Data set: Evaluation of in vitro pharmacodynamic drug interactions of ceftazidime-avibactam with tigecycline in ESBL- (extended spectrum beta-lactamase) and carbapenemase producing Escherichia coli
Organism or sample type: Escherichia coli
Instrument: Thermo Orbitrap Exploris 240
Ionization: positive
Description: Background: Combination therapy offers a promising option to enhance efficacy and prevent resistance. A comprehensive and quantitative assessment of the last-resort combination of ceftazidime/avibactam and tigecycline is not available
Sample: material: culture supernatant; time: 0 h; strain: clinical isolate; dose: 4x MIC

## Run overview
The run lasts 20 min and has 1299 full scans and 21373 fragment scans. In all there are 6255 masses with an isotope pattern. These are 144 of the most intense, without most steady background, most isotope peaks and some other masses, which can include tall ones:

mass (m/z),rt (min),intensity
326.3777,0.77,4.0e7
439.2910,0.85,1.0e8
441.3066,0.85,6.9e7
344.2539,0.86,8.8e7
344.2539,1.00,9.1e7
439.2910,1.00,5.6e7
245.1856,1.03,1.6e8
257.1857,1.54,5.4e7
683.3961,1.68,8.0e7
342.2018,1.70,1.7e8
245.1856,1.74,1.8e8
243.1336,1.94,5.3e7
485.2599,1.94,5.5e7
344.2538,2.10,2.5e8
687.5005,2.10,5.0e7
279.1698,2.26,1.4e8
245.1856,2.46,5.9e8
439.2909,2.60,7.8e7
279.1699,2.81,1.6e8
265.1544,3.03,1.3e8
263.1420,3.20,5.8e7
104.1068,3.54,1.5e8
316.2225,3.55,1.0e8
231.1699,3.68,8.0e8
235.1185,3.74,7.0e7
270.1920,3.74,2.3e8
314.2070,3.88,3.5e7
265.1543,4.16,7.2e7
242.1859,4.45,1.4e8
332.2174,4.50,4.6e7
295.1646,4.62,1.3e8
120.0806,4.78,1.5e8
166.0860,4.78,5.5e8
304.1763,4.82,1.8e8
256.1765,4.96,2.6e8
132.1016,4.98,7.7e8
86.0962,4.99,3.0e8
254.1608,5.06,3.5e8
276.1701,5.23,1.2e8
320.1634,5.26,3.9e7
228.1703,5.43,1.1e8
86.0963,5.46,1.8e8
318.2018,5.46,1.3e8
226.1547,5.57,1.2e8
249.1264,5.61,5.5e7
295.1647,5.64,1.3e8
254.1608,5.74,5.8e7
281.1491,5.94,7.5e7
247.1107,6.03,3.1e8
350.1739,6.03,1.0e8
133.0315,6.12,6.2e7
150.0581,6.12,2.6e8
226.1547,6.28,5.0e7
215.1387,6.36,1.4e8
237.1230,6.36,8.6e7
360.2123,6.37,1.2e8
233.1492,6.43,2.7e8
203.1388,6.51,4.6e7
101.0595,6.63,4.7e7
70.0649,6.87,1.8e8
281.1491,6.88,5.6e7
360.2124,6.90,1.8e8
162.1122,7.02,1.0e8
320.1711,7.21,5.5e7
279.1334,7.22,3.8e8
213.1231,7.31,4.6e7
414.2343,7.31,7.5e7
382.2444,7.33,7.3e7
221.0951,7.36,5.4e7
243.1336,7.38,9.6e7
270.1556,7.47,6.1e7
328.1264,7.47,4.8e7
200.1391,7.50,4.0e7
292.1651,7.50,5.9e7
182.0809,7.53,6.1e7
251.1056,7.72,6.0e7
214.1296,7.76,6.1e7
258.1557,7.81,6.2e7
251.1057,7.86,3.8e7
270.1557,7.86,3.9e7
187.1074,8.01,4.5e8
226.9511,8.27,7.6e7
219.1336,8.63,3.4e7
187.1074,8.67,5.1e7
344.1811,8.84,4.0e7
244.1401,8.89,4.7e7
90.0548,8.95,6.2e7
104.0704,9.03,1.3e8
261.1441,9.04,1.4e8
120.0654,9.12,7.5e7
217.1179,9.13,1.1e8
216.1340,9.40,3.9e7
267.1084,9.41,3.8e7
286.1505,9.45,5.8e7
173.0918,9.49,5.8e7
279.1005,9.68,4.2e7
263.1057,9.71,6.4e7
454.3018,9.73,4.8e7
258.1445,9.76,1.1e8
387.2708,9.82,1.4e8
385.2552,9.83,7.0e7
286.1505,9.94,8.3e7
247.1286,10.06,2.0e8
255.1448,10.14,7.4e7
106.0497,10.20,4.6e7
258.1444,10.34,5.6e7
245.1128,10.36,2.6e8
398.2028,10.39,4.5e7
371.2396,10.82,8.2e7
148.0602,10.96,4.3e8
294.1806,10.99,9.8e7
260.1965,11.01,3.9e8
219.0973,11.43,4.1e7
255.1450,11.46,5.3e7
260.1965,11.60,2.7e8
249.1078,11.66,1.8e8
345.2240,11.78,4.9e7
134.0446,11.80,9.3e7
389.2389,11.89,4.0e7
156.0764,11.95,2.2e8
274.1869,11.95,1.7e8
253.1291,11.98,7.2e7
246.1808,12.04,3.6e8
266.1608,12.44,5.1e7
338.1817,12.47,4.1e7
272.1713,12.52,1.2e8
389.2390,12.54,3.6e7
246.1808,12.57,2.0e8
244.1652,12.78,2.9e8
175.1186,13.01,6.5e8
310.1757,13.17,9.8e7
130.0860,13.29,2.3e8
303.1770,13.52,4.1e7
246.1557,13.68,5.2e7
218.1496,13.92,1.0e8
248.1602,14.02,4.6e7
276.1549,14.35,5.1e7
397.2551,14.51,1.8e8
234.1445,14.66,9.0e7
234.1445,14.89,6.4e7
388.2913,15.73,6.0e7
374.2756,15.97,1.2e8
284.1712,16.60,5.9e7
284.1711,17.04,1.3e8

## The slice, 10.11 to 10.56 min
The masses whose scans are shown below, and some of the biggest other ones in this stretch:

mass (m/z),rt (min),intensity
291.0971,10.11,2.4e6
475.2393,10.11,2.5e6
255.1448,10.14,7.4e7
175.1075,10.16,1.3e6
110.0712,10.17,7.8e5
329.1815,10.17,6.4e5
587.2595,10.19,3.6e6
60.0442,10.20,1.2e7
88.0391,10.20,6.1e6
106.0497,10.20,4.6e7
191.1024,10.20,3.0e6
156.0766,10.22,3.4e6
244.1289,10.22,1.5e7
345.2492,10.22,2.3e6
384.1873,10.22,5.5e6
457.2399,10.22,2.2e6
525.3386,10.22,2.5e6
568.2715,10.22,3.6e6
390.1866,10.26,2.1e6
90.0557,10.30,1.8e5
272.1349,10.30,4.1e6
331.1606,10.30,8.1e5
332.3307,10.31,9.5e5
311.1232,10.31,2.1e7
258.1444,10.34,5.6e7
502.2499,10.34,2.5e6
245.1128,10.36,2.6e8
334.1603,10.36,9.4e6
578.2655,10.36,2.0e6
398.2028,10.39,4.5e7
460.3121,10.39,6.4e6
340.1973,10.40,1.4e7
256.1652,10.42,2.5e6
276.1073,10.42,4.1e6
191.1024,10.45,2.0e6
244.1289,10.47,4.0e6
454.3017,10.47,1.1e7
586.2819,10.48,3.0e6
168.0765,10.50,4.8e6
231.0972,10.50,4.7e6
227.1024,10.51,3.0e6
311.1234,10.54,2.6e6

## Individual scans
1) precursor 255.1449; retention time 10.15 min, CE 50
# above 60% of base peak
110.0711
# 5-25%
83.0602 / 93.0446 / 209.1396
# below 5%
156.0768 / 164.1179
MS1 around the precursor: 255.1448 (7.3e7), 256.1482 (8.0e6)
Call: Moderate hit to histidyl-dl-valine, CC(C)C(NC(=O)C(N)Cc1c[nH]cn1)C(=O)O; C11H18N4O3 as [M+H]+. The formula is firmer than the structure.
Peak assignments:
83.0602 C4H7N2+
93.0446 C5H5N2+
110.0711 C5H8N3+
156.0768 C6H10N3O2+
164.1179 C9H14N3+
209.1396 C10H17N4O+

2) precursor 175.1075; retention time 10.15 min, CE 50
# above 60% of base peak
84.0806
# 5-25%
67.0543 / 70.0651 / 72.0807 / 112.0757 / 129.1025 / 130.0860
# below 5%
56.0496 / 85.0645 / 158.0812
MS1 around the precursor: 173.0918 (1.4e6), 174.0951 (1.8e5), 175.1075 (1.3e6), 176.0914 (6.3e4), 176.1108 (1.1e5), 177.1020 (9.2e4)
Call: Likely formula C7H14N2O3 ([M+H]+, ion C7H15N2O3+).
Structure candidates for C7H14N2O3 [M+H]+, most likely first:
N-epsilon-Formyl-L-lysine, NC(CCCCNC=O)C(=O)O (0.10)
N2-Formyl Lysine, NCCCCC(NC=O)C(=O)O (0.03)
other (0.87)
Peak assignments:
56.0496 C3H6N+
67.0543 C5H7+
70.0651 C4H8N+
72.0807 C4H10N+
84.0806 C5H10N+
112.0757 C6H10NO+
129.1025 C6H13N2O+
130.0860 C6H12NO2+

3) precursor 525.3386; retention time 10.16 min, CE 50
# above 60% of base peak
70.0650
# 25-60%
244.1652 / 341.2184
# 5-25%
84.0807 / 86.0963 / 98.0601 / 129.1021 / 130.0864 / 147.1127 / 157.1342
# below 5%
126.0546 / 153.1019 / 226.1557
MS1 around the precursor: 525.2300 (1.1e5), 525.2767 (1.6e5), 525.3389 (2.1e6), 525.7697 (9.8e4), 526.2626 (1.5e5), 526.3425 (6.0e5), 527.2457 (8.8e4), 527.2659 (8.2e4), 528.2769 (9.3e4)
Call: Likely formula C25H44N6O6 ([M+H]+, ion C25H45N6O6+).
Structure candidates for C25H44N6O6 [M+H]+, most likely first:
CCC(C)C(NC(=O)C(C)N)C(=O)N1CCCC1C(=O)N1CCCC1C(=O)NC(CCCCN)C(=O)O (in silico) (0.15)
CC(C)CC(NC(=O)C(C)N)C(=O)N1CCCC1C(=O)N1CCCC1C(=O)NC(CCCCN)C(=O)O (in silico) (0.09)
other (0.76)
Peak assignments:
70.0650 C4H8N+
84.0807 C5H10N+
86.0963 C5H12N+
98.0601 C5H8NO+
129.1021 C6H13N2O+
130.0864 C6H12NO2+
147.1127 C6H15N2O2+
157.1342 C8H17N2O+
244.1652 C11H22N3O3+
341.2184 C16H29N4O4+

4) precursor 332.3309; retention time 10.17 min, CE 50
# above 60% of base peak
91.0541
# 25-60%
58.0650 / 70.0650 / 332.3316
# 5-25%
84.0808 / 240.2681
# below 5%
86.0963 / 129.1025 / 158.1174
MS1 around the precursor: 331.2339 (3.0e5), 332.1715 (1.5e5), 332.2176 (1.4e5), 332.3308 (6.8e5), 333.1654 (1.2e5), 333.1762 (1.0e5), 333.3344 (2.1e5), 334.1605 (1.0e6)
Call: Ion formula C23H42N+; adduct and structure open.
Peak assignments:
58.0650 C3H8N+
70.0650 C4H8N+
84.0808 C5H10N+
91.0541 C7H7+
240.2681 C16H34N+
332.3316 C23H42N+ (precursor)

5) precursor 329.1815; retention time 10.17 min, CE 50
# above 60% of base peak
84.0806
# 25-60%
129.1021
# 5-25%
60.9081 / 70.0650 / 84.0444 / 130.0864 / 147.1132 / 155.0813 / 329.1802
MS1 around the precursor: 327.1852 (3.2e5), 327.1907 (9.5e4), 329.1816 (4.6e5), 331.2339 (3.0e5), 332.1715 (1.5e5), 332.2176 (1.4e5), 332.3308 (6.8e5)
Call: Ion formula C14H25N4O5+; adduct and structure open.
Structure candidates, most likely first:
glutamylalanyllysine, CC(NC(=O)C(N)CCC(=O)O)C(=O)NC(CCCCN)C(=O)O as [M+H-H2O]+ (0.22)
PyroGlu-Ala-Lys, CC(NC(=O)C1CCC(=O)N1)C(=O)NC(CCCCN)C(=O)O as [M+H]+ (0.10)
other (0.68)
Peak assignments:
70.0650 C4H8N+
84.0444 C4H6NO+
84.0806 C5H10N+
129.1021 C6H13N2O+
130.0864 C6H12NO2+
147.1132 C6H15N2O2+
155.0813 C7H11N2O2+
329.1802 C14H25N4O5+ (precursor)

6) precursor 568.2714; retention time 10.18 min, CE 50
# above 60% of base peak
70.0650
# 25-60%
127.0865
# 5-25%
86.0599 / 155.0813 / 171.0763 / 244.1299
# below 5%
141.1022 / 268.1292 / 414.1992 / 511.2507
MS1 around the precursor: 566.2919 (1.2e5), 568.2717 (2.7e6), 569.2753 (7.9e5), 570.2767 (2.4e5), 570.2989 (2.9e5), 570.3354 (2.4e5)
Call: Likely formula C24H37N7O9 ([M+H]+, ion C24H38N7O9+).
Structure candidates for C24H37N7O9 [M+H]+, most likely first:
CC(NC(=O)C1CCCN1C(=O)CNC(=O)C1CC(O)CN1C(=O)C1CCCN1C(=O)CN)C(=O)NCC(=O)O (in silico) (0.18)
other (0.82)
Peak assignments:
70.0650 C4H8N+
86.0599 C4H8NO+
127.0865 C6H11N2O+
155.0813 C7H11N2O2+
171.0763 C7H11N2O3+

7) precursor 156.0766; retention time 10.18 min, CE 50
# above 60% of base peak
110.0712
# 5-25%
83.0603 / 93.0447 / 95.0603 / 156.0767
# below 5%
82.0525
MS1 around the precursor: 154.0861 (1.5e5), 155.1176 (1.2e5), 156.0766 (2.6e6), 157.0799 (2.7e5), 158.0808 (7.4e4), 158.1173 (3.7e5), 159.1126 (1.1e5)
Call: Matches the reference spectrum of histidine. Formula C6H9N3O2, ion [M+H]+, structure NC(Cc1cnc[nH]1)C(=O)O.
Peak assignments:
83.0603 C4H7N2+
93.0447 C5H5N2+
95.0603 C5H7N2+
110.0712 C5H8N3+ histidine immonium
156.0767 C6H10N3O2+ (precursor)

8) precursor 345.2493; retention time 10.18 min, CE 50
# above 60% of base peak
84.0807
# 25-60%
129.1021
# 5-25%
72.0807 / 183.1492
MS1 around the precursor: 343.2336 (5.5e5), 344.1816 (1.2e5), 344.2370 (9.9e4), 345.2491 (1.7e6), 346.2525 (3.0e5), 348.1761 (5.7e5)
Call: Likely formula C16H32N4O4 ([M+H]+, ion C16H33N4O4+). Likely class: Polypeptides.
Peak assignments:
72.0807 C4H10N+
84.0807 C5H10N+
129.1021 C6H13N2O+
183.1492 C10H19N2O+

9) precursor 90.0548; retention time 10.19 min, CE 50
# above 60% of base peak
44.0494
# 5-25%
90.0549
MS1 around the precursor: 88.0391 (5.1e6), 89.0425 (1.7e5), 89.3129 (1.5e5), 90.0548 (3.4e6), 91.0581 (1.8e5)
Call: Likely formula C3H7NO2 ([M+H]+, ion C3H8NO2+).
Structure candidates for C3H7NO2 [M+H]+, most likely first:
Alanine, CC(N)C(=O)O (0.28)
Sarcosine, CNCC(=O)O (0.15)
other (0.57)
Peak assignments:
44.0494 C2H6N+
90.0549 C3H8NO2+ (precursor)

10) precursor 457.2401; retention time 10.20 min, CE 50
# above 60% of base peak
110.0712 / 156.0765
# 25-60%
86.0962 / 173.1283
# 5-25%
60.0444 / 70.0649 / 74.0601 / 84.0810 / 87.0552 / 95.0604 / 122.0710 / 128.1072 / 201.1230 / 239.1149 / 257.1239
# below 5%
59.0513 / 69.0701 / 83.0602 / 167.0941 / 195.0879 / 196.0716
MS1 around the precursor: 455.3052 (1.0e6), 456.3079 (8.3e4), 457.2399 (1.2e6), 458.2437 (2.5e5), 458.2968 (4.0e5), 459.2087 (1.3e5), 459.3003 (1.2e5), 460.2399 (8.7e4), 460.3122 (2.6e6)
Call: Likely formula C19H32N6O7 ([M+H]+, ion C19H33N6O7+). Likely class: Polypeptides.
Structure candidates for C19H32N6O7 [M+H]+, most likely first:
CC(C)CC(NC(=O)C(N)CO)C(=O)NC(C(=O)NC(Cc1cnc[nH]1)C(=O)O)C(C)O (in silico) (0.07)
CCC(C)C(NC(=O)C(N)CO)C(=O)NC(C(=O)NC(Cc1cnc[nH]1)C(=O)O)C(C)O (in silico) (0.06)
other (0.87)
Peak assignments:
60.0444 C2H6NO+
69.0701 C5H9+
70.0649 C4H8N+
74.0601 C3H8NO+
84.0810 C5H10N+
86.0962 C5H12N+
87.0552 C3H7N2O+
95.0604 C5H7N2+
110.0712 C5H8N3+
122.0710 C6H8N3+
128.1072 C7H14NO+
156.0765 C6H10N3O2+
173.1283 C8H17N2O2+
195.0879 C8H11N4O2+
196.0716 C8H10N3O3+
201.1230 C9H17N2O3+
239.1149 C12H17NO4+•
257.1239 C10H17N4O4+

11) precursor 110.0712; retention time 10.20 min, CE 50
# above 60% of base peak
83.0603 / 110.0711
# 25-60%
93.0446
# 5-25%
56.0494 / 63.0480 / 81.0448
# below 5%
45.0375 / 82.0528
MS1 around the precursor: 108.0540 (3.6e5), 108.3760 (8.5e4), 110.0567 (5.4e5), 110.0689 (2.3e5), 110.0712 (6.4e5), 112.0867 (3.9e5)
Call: Ion formula C5H8N3+; adduct and structure open. Possibly formed in the source.
Peak assignments:
56.0494 C3H6N+
81.0448 C4H5N2+
83.0603 C4H7N2+
93.0446 C5H5N2+
110.0711 C5H8N3+ (precursor)

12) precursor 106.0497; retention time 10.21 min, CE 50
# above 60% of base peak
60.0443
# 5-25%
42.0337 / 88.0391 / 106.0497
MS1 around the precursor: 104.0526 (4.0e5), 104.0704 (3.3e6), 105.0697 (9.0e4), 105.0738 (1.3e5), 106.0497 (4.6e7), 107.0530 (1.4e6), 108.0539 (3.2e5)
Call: [M+H]+ of C3H7NO3, probably SERINE, NC(CO)C(=O)O. Likely class: Carboxylic acids and derivatives.
Structure candidates for C3H7NO3 [M+H]+, most likely first:
SERINE, NC(CO)C(=O)O (0.72)
other (0.28)
Peak assignments:
42.0337 C2H4N+
60.0443 C2H6NO+
88.0391 C3H6NO2+
106.0497 C3H8NO3+ (precursor)

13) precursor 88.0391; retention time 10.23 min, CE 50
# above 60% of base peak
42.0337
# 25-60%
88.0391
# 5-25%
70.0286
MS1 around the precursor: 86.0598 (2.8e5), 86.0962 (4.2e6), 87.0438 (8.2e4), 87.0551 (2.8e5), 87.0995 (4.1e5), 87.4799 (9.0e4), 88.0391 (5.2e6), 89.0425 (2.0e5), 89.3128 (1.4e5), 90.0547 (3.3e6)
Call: Comes out with scan 12, and the two masses fit one molecule, C3H7NO3, as [M+H]+ there and [M+H-H2O]+ here. So this ion is probably C3H6NO2+.
Structure candidates for C3H5NO2 [M+H]+, most likely first:
Dehydroalanine, C=C(N)C(=O)O (0.22)
aziridine-2-carboxylic acid, O=C(O)C1CN1 (0.07)
other (0.71)
Peak assignments:
42.0337 C2H4N+
70.0286 C3H4NO+
88.0391 C3H6NO2+ (precursor)

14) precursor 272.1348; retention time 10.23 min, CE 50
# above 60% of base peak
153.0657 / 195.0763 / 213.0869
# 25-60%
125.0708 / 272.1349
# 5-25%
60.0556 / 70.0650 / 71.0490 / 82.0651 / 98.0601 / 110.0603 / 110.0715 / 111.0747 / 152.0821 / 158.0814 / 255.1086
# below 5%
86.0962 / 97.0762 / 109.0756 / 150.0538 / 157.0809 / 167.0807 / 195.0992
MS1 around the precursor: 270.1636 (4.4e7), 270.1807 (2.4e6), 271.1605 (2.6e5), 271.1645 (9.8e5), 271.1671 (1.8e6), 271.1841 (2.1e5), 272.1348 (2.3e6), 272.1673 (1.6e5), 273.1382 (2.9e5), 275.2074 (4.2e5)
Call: Likely formula C10H17N5O4 ([M+H]+, ion C10H18N5O4+).
Structure candidates for C10H17N5O4 [M+H]+, most likely first:
cyclo(L-arginyl-aspartyl), N=C(N)NCCCC1NC(=O)C(CC(=O)O)NC1=O (0.39)
other (0.61)
Peak assignments:
70.0650 C4H8N+
71.0490 C4H7O+
82.0651 C5H8N+
97.0762 C5H9N2+
98.0601 C5H8NO+
110.0603 C6H8NO+
110.0715 C5H8N3+
125.0708 C6H9N2O+
152.0821 C7H10N3O+
153.0657 C7H9N2O2+
158.0814 C7H12NO3+
195.0763 C9H11N2O3+
213.0869 C9H13N2O4+
255.1086 C10H15N4O4+
272.1349 C10H18N5O4+ (precursor)

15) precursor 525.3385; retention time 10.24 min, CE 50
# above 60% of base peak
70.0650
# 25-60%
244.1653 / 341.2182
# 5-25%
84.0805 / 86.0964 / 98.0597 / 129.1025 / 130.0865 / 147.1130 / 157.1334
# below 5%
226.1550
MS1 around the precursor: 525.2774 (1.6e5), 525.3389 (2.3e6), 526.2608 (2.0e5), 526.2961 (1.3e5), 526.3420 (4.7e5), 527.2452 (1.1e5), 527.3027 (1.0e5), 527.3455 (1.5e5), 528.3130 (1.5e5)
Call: Likely formula C25H44N6O6 ([M+H]+, ion C25H45N6O6+).
Structure candidates for C25H44N6O6 [M+H]+, most likely first:
CCC(C)C(NC(=O)C(C)N)C(=O)N1CCCC1C(=O)N1CCCC1C(=O)NC(CCCCN)C(=O)O (in silico) (0.15)
CC(C)CC(NC(=O)C(C)N)C(=O)N1CCCC1C(=O)N1CCCC1C(=O)NC(CCCCN)C(=O)O (in silico) (0.09)
other (0.76)
Peak assignments:
70.0650 C4H8N+
84.0805 C5H10N+
86.0964 C5H12N+
98.0597 C5H8NO+
129.1025 C6H13N2O+
130.0865 C6H12NO2+
147.1130 C6H15N2O2+
157.1334 C8H17N2O+
244.1653 C11H22N3O3+
341.2182 C16H29N4O4+

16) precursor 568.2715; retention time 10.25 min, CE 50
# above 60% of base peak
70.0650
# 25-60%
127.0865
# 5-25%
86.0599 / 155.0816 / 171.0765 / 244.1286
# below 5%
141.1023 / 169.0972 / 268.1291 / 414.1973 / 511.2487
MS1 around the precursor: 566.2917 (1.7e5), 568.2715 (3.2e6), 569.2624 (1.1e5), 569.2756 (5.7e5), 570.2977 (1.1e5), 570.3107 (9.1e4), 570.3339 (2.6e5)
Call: Likely formula C24H37N7O9 ([M+H]+, ion C24H38N7O9+). Likely class: Polypeptides.
Structure candidates for C24H37N7O9 [M+H]+, most likely first:
CC(NC(=O)C1CCCN1C(=O)CNC(=O)C1CC(O)CN1C(=O)C1CCCN1C(=O)CN)C(=O)NCC(=O)O (in silico) (0.18)
other (0.82)
Peak assignments:
70.0650 C4H8N+
86.0599 C4H8NO+
127.0865 C6H11N2O+
155.0816 C7H11N2O2+
171.0765 C7H11N2O3+
244.1286 C10H18N3O4+
414.1973 C17H28N5O7+

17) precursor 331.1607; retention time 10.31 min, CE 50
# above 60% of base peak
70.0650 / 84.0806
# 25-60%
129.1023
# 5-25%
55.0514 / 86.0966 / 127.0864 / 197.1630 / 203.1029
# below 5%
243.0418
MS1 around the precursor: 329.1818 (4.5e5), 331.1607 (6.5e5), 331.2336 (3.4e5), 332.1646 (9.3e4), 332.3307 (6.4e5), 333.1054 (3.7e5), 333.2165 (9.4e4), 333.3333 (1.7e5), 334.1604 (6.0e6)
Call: Likely formula C13H22N4O6 ([M+H]+, ion C13H23N4O6+).
Peak assignments:
70.0650 C4H8N+
84.0806 C5H10N+
86.0966 C5H12N+
127.0864 C6H11N2O+
129.1023 C6H13N2O+
203.1029 C8H15N2O4+

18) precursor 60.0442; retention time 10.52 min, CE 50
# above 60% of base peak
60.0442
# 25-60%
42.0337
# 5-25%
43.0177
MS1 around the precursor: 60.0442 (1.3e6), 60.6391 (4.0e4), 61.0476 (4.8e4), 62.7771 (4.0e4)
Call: This mass peaks at the same time as that of scan 12, which has this ion among its fragments, so it may be a piece broken off in the ion source. Without that clue: Ion formula C2H6NO+; adduct and structure open. Possibly formed in the source.
Peak assignments:
42.0337 C2H4N+
43.0177 C2H3O+
60.0442 C2H6NO+ (precursor)

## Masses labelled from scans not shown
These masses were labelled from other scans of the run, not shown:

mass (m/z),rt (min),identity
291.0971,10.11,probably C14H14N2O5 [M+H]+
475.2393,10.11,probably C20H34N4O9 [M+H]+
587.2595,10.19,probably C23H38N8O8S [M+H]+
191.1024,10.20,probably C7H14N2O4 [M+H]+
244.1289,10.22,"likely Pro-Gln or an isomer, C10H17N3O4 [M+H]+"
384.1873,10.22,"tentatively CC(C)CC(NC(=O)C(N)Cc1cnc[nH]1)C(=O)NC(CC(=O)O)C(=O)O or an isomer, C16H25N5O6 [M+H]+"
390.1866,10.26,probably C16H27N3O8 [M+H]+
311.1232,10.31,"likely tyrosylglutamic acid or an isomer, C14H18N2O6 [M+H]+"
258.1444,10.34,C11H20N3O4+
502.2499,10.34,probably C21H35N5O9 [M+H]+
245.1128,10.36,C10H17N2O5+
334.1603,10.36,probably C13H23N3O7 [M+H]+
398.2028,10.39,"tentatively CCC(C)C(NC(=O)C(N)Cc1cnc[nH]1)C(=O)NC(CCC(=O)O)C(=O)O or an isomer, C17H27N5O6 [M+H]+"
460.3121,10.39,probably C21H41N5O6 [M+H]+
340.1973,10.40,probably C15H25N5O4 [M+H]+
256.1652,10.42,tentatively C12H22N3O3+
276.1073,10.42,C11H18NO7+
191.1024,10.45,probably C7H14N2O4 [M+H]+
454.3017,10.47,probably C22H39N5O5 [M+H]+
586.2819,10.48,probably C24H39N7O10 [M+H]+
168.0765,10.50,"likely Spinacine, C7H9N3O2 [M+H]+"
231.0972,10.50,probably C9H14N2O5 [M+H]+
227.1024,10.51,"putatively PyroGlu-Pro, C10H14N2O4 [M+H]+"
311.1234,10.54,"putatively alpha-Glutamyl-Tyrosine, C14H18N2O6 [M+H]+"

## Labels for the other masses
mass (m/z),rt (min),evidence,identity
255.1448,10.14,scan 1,"tentatively histidyl-dl-valine or an isomer, C11H18N4O3 [M+H]+"
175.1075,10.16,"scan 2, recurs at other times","probably C7H14N2O3 [M+H]+ (perhaps background, or a peak's tail)"
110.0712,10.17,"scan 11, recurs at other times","C5H8N3+ (perhaps background, or a peak's tail)"
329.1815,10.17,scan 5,C14H25N4O5+
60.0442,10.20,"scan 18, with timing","C2H6NO+, probably an in-source fragment of the molecule that gives 106.0497 (likely SERINE)"
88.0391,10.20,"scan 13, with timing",probably [M+H-H2O]+ of the molecule that gives 106.0497 (likely SERINE)
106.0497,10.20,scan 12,"likely SERINE, C3H7NO3 [M+H]+"
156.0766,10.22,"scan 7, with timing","putatively histidine, C6H9N3O2 [M+H]+, though it may just be an in-source fragment of the molecule that gives 457.2399 (C19H32N6O7)"
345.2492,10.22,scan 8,probably C16H32N4O4 [M+H]+
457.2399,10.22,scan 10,probably C19H32N6O7 [M+H]+
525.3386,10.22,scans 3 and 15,probably C25H44N6O6 [M+H]+
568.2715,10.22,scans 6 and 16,probably C24H37N7O9 [M+H]+
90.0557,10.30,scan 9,probably C3H7NO2 [M+H]+
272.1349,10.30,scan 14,probably C10H17N5O4 [M+H]+
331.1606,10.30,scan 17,probably C13H22N4O6 [M+H]+
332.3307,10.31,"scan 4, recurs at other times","C23H42N+ (perhaps background, or a peak's tail)"
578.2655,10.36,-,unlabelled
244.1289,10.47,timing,probably [M+NH4]+ of the molecule that gives 227.1024 (putatively PyroGlu-Pro)

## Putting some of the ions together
- At 10.20 min, 3 masses probably come from one molecule, likely SERINE (C3H7NO3): 106.0497 [M+H]+, 88.0391 [M+H-H2O]+ and 60.0442 fragment.
- At 10.51 min, 2 masses probably come from one molecule, putatively PyroGlu-Pro (C10H14N2O4): 227.1024 [M+H]+ and 244.1289 [M+NH4]+.